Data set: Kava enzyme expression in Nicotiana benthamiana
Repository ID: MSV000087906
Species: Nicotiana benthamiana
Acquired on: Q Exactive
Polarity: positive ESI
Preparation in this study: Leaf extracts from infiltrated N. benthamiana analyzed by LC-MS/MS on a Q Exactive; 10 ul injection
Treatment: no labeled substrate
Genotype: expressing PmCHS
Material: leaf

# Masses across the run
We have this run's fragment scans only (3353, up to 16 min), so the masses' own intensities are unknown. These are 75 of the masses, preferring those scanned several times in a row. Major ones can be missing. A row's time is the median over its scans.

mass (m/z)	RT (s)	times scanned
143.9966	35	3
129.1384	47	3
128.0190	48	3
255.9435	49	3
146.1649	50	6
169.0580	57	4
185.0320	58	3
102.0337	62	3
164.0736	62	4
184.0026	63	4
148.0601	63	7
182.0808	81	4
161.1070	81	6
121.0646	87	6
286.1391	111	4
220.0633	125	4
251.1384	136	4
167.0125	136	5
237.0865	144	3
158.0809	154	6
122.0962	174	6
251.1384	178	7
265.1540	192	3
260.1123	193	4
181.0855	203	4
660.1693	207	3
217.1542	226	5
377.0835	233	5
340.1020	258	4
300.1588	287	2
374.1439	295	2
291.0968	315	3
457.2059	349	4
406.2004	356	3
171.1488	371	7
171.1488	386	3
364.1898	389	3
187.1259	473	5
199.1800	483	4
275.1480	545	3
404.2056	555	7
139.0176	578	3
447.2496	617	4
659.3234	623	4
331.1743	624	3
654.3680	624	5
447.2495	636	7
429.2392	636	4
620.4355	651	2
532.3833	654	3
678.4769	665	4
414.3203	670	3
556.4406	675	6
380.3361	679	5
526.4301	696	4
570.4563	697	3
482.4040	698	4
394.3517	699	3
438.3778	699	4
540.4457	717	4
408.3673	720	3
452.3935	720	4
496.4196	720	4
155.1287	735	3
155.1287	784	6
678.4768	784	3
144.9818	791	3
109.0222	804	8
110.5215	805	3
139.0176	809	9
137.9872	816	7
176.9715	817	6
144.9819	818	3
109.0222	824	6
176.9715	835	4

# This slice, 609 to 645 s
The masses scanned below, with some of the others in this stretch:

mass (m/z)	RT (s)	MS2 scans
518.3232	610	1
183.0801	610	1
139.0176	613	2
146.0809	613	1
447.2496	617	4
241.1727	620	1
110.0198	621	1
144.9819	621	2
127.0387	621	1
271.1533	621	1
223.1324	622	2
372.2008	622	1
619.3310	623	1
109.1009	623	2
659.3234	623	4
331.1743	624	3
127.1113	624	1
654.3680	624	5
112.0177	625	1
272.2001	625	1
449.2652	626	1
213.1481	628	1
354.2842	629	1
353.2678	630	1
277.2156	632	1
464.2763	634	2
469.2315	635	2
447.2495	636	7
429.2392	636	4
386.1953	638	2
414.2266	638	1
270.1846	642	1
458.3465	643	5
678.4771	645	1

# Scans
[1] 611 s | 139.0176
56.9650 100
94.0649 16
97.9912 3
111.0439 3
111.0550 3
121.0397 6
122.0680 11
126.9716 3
Likely inorganic or metal-containing ion. A better scan would help confirm this. Confidence 0.78.

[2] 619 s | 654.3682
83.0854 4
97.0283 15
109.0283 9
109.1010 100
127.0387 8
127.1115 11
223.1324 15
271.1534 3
Tentatively CCC(C)CCCC(=O)OC1C(OC2(CO)OC(COC(C)=O)C(O)C2O)OC(CO)C(O)C1OC(=O)CCCC(C)CC or a related isomer (C30H52O14, [M+NH4]+). Confidence 0.52. Likely class: Saccharolipids.
Candidates for C30H52O14 [M+NH4]+, with the chance of each:
CCC(C)CCCC(=O)OC1C(OC2(CO)OC(COC(C)=O)C(O)C2O)OC(CO)C(O)C1OC(=O)CCCC(C)CC (0.13)
other (0.87)
Peaks:
83.0854 C6H11+
97.0283 C5H5O2+
109.0283 C6H5O2+
109.1010 C8H13+
127.0387 C6H7O3+
127.1115 C8H15O+
223.1324 C13H19O3+

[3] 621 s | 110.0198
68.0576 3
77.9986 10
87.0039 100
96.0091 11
Likely inorganic or metal-containing ion. A better scan would help confirm this. Confidence 0.90.

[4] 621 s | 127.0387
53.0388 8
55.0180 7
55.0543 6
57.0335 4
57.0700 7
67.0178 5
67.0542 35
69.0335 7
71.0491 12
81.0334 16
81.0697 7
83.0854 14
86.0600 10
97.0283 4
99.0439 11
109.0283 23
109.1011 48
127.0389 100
The ion is C6H7O3+. Confidence 1.00.
Peaks:
53.0388 C4H5+ (C2H2O3 lost)
55.0180 C3H3O+ (C3H4O2 lost)
55.0543 C4H7+ (C2O3 lost)
57.0335 C3H5O+ (C3H2O2 lost)
67.0178 C4H3O+ (C2H4O2 lost)
69.0335 C4H5O+ (C2H2O2 lost)
71.0491 C4H7O+ (C2O2 lost)
81.0334 C5H5O+ (CH2O2 lost)
97.0283 C5H5O2+ (CH2O lost)
99.0439 C5H7O2+ (CO lost)
109.0283 C6H5O2+ (H2O lost)
127.0389 precursor

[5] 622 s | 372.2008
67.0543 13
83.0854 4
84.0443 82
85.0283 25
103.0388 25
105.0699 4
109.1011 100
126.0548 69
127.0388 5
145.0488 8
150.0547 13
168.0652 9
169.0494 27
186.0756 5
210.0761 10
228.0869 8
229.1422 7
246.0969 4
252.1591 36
Best ion formula, uncertain: C18H30NO7+. Confidence 0.69.
Peaks:
67.0543 C5H7+
84.0443 C4H6NO+
85.0283 C4H5O2+
103.0388 C4H7O3+
109.1011 C8H13+
126.0548 C6H8NO2+
127.0388 C6H7O3+
145.0488 C6H9O4+
150.0547 C8H8NO2+
168.0652 C8H10NO3+
169.0494 C8H9O4+
186.0756 C8H12NO4+
210.0761 C10H12NO4+
228.0869 C10H14NO5+
229.1422 C12H21O4+
252.1591 C14H22NO3+

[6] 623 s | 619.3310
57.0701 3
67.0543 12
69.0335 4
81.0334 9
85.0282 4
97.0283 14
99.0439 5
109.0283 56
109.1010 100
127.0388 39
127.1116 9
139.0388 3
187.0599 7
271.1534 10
Appears at about the same time as scan 2, and together they fit one molecule, C30H52O14, as [M+NH4]+ there and [M+H-H2O]+ here. Tentatively CCC(C)CCCC(=O)OC1C(OC2(CO)OC(COC(C)=O)C(O)C2O)OC(CO)C(O)C1OC(=O)CCCC(C)CC or a related isomer (C30H52O14, [M+H-H2O]+). Confidence 0.52.
Peaks:
67.0543 C5H7+
69.0335 C4H5O+
81.0334 C5H5O+
85.0282 C4H5O2+
97.0283 C5H5O2+
99.0439 C5H7O2+
109.0283 C6H5O2+
109.1010 C8H13+
127.0388 C6H7O3+
127.1116 C8H15O+
187.0599 C8H11O5+
271.1534 C14H23O5+

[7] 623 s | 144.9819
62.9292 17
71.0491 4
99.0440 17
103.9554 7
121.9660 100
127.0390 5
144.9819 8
Likely inorganic or metal-containing ion. Confidence 0.80.

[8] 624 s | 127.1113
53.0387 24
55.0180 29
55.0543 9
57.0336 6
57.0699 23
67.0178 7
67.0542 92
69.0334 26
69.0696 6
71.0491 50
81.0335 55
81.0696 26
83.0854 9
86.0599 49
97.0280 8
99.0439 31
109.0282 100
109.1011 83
The ion is C8H15O+. Confidence 1.00.
Peaks:
53.0387 C4H5+ (C4H10O lost)
55.0180 C3H3O+ (C5H12 lost)
55.0543 C4H7+ (C4H8O lost)
57.0336 C3H5O+ (C5H10 lost)
57.0699 C4H9+ (C4H6O lost)
67.0542 C5H7+ (C3H8O lost)
69.0334 C4H5O+ (C4H10 lost)
69.0696 C5H9+ (C3H6O lost)
71.0491 C4H7O+ (C4H8 lost)
81.0696 C6H9+ (C2H6O lost)
83.0854 C6H11+ (C2H4O lost)
109.1011 C8H13+ (H2O lost)

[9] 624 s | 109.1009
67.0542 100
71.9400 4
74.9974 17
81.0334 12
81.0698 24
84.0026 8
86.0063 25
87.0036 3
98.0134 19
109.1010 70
Best ion formula, uncertain: C8H13+. Confidence 0.63.
Peaks:
67.0542 C5H7+ (C3H6 lost)
81.0698 C6H9+ (C2H4 lost)
109.1010 precursor

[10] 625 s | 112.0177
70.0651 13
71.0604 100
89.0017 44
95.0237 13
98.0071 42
Unknown.

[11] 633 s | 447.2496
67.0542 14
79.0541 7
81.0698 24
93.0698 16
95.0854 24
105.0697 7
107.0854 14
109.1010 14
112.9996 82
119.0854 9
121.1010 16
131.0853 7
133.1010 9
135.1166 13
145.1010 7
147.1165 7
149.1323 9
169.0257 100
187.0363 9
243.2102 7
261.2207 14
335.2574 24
Best ion formula, uncertain: C22H40O7P+. Confidence 0.58.
Candidates for C22H39O7P [M+H]+, with the chance of each:
CCC=CCC=CCC=CCCCCCCCC(=O)OCC(O)COP(=O)(O)OC (in silico) (0.15)
other (0.85)
Peaks:
67.0542 C5H7+
79.0541 C6H7+
81.0698 C6H9+
93.0698 C7H9+
95.0854 C7H11+
105.0697 C8H9+
107.0854 C8H11+
109.1010 C8H13+
112.9996 CH6O4P+
119.0854 C9H11+
121.1010 C9H13+
131.0853 C10H11+
133.1010 C10H13+
135.1166 C10H15+
145.1010 C11H13+
147.1165 C11H15+
149.1323 C11H17+
169.0257 C4H10O5P+
187.0363 C4H12O6P+
243.2102 C18H27+
261.2207 C18H29O+
335.2574 C21H35O3+

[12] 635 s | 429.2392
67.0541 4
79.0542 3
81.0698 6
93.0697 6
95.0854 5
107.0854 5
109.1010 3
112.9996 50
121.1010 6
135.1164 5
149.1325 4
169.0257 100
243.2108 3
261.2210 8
Best ion formula, uncertain: C22H38O6P+. Another ion of the same compound would help confirm this. Confidence 0.68.
Peaks:
81.0698 C6H9+
93.0697 C7H9+
95.0854 C7H11+
107.0854 C8H11+
112.9996 CH6O4P+
121.1010 C9H13+
135.1164 C10H15+
149.1325 C11H17+
169.0257 C4H10O5P+
261.2210 C18H29O+

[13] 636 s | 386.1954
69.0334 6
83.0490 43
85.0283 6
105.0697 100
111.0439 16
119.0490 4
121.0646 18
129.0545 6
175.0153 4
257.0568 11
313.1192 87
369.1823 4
Ion C22H28NO5+, likely [M+NH4]+ of C22H24O5; structure open. Confidence 0.86.
Peaks:
69.0334 C4H5O+
83.0490 C5H7O+
85.0283 C4H5O2+
105.0697 C8H9+
111.0439 C6H7O2+
119.0490 C8H7O+
121.0646 C8H9O+
129.0545 C6H9O3+

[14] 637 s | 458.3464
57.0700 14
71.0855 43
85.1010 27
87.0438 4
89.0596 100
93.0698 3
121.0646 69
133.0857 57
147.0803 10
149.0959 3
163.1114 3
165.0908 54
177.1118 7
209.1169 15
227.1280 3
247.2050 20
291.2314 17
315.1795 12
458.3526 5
Tentatively CCCCCCCCCc1ccc(OCCOCCOCCOCCOCCO)cc1 or a related isomer (C25H44O6, [M+NH4]+). Confidence 0.51. Likely class: Benzene and substituted derivatives.
Candidates for C25H44O6 [M+NH4]+, with the chance of each:
CCCCCCCCCc1ccc(OCCOCCOCCOCCOCCO)cc1 (0.17)
CCCCCCC(C)(C)c1ccc(OCCOCCOCCOCCOCCO)cc1 (0.13)
other (0.70)
Peaks:
57.0700 C4H9+
71.0855 C5H11+
85.1010 C6H13+
87.0438 C4H7O2+
121.0646 C8H9O+
147.0803 C10H11O+
165.0908 C10H13O2+
209.1169 C12H17O3+
247.2050 C17H27O+
315.1795 C16H27O6+

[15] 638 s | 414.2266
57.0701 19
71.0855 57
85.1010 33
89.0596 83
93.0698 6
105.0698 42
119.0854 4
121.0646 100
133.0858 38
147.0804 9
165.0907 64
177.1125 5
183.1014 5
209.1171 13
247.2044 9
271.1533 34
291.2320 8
Best ion formula, uncertain: C24H32NO5+. Confidence 0.64.
Peaks:
57.0701 C4H9+
71.0855 C5H11+
85.1010 C6H13+
93.0698 C7H9+
105.0698 C8H9+
121.0646 C8H9O+
147.0804 C10H11O+
165.0907 C10H13O2+
183.1014 C10H15O3+
209.1171 C12H17O3+
247.2044 C17H27O+
271.1533 C14H23O5+

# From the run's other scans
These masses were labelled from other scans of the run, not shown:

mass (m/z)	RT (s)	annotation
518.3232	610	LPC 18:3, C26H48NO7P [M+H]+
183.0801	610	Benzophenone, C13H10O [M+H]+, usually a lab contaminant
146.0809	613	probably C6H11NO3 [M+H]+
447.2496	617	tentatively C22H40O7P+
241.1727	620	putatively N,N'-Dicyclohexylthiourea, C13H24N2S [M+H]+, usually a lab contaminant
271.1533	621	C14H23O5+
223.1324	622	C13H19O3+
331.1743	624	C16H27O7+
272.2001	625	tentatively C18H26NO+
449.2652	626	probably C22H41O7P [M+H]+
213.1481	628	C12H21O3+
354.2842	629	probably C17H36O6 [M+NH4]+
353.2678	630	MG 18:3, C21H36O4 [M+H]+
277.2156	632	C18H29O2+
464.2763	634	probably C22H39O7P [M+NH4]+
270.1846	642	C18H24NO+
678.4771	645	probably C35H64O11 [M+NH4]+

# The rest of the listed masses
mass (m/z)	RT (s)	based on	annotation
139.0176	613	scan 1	probably an inorganic or metal-containing ion
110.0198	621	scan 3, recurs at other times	probably an inorganic or metal-containing ion (perhaps background, or a peak's tail)
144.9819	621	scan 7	probably an inorganic or metal-containing ion
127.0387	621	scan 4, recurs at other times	C6H7O3+ (perhaps background, or a peak's tail)
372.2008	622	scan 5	tentatively C18H30NO7+
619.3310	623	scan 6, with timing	probably [M+H-H2O]+ of the molecule that gives 654.3680 (C30H52O14)
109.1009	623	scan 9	tentatively C8H13+
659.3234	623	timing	probably [M+Na]+ of the molecule that gives 654.3680 (C30H52O14)
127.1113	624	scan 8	C8H15O+
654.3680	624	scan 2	tentatively CCC(C)CCCC(=O)OC1C(OC2(CO)OC(COC(C)=O)C(O)C2O)OC(CO)C(O)C1OC(=O)CCCC(C)CC or an isomer, C30H52O14 [M+NH4]+
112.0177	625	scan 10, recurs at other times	unassigned (perhaps background, or a peak's tail)
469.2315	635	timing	probably [M+Na]+ of the molecule that gives 464.2763 (C22H39O7P)
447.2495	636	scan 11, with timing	probably [M+H]+ of the molecule that gives 464.2763 (C22H39O7P)
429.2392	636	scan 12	tentatively C22H38O6P+
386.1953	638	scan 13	probably C22H24O5 [M+NH4]+
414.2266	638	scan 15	tentatively C24H32NO5+
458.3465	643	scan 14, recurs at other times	tentatively CCCCCCCCCc1ccc(OCCOCCOCCOCCOCCO)cc1 or an isomer, C25H44O6 [M+NH4]+, usually a lab contaminant (perhaps background, or a peak's tail)

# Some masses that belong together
- At 624 s, 3 masses probably come from one molecule, tentatively CCC(C)CCCC(=O)OC1C(OC2(CO)OC(COC(C)=O)C(O)C2O)OC(CO)C(O)C1OC(=O)CCCC(C)CC or an isomer (C30H52O14): 654.3680 [M+NH4]+, 659.3234 [M+Na]+ and 619.3310 [M+H-H2O]+.
- At 634 s, 3 masses probably come from one molecule, C22H39O7P: 464.2763 [M+NH4]+, 447.2495 [M+H]+ and 469.2315 [M+Na]+.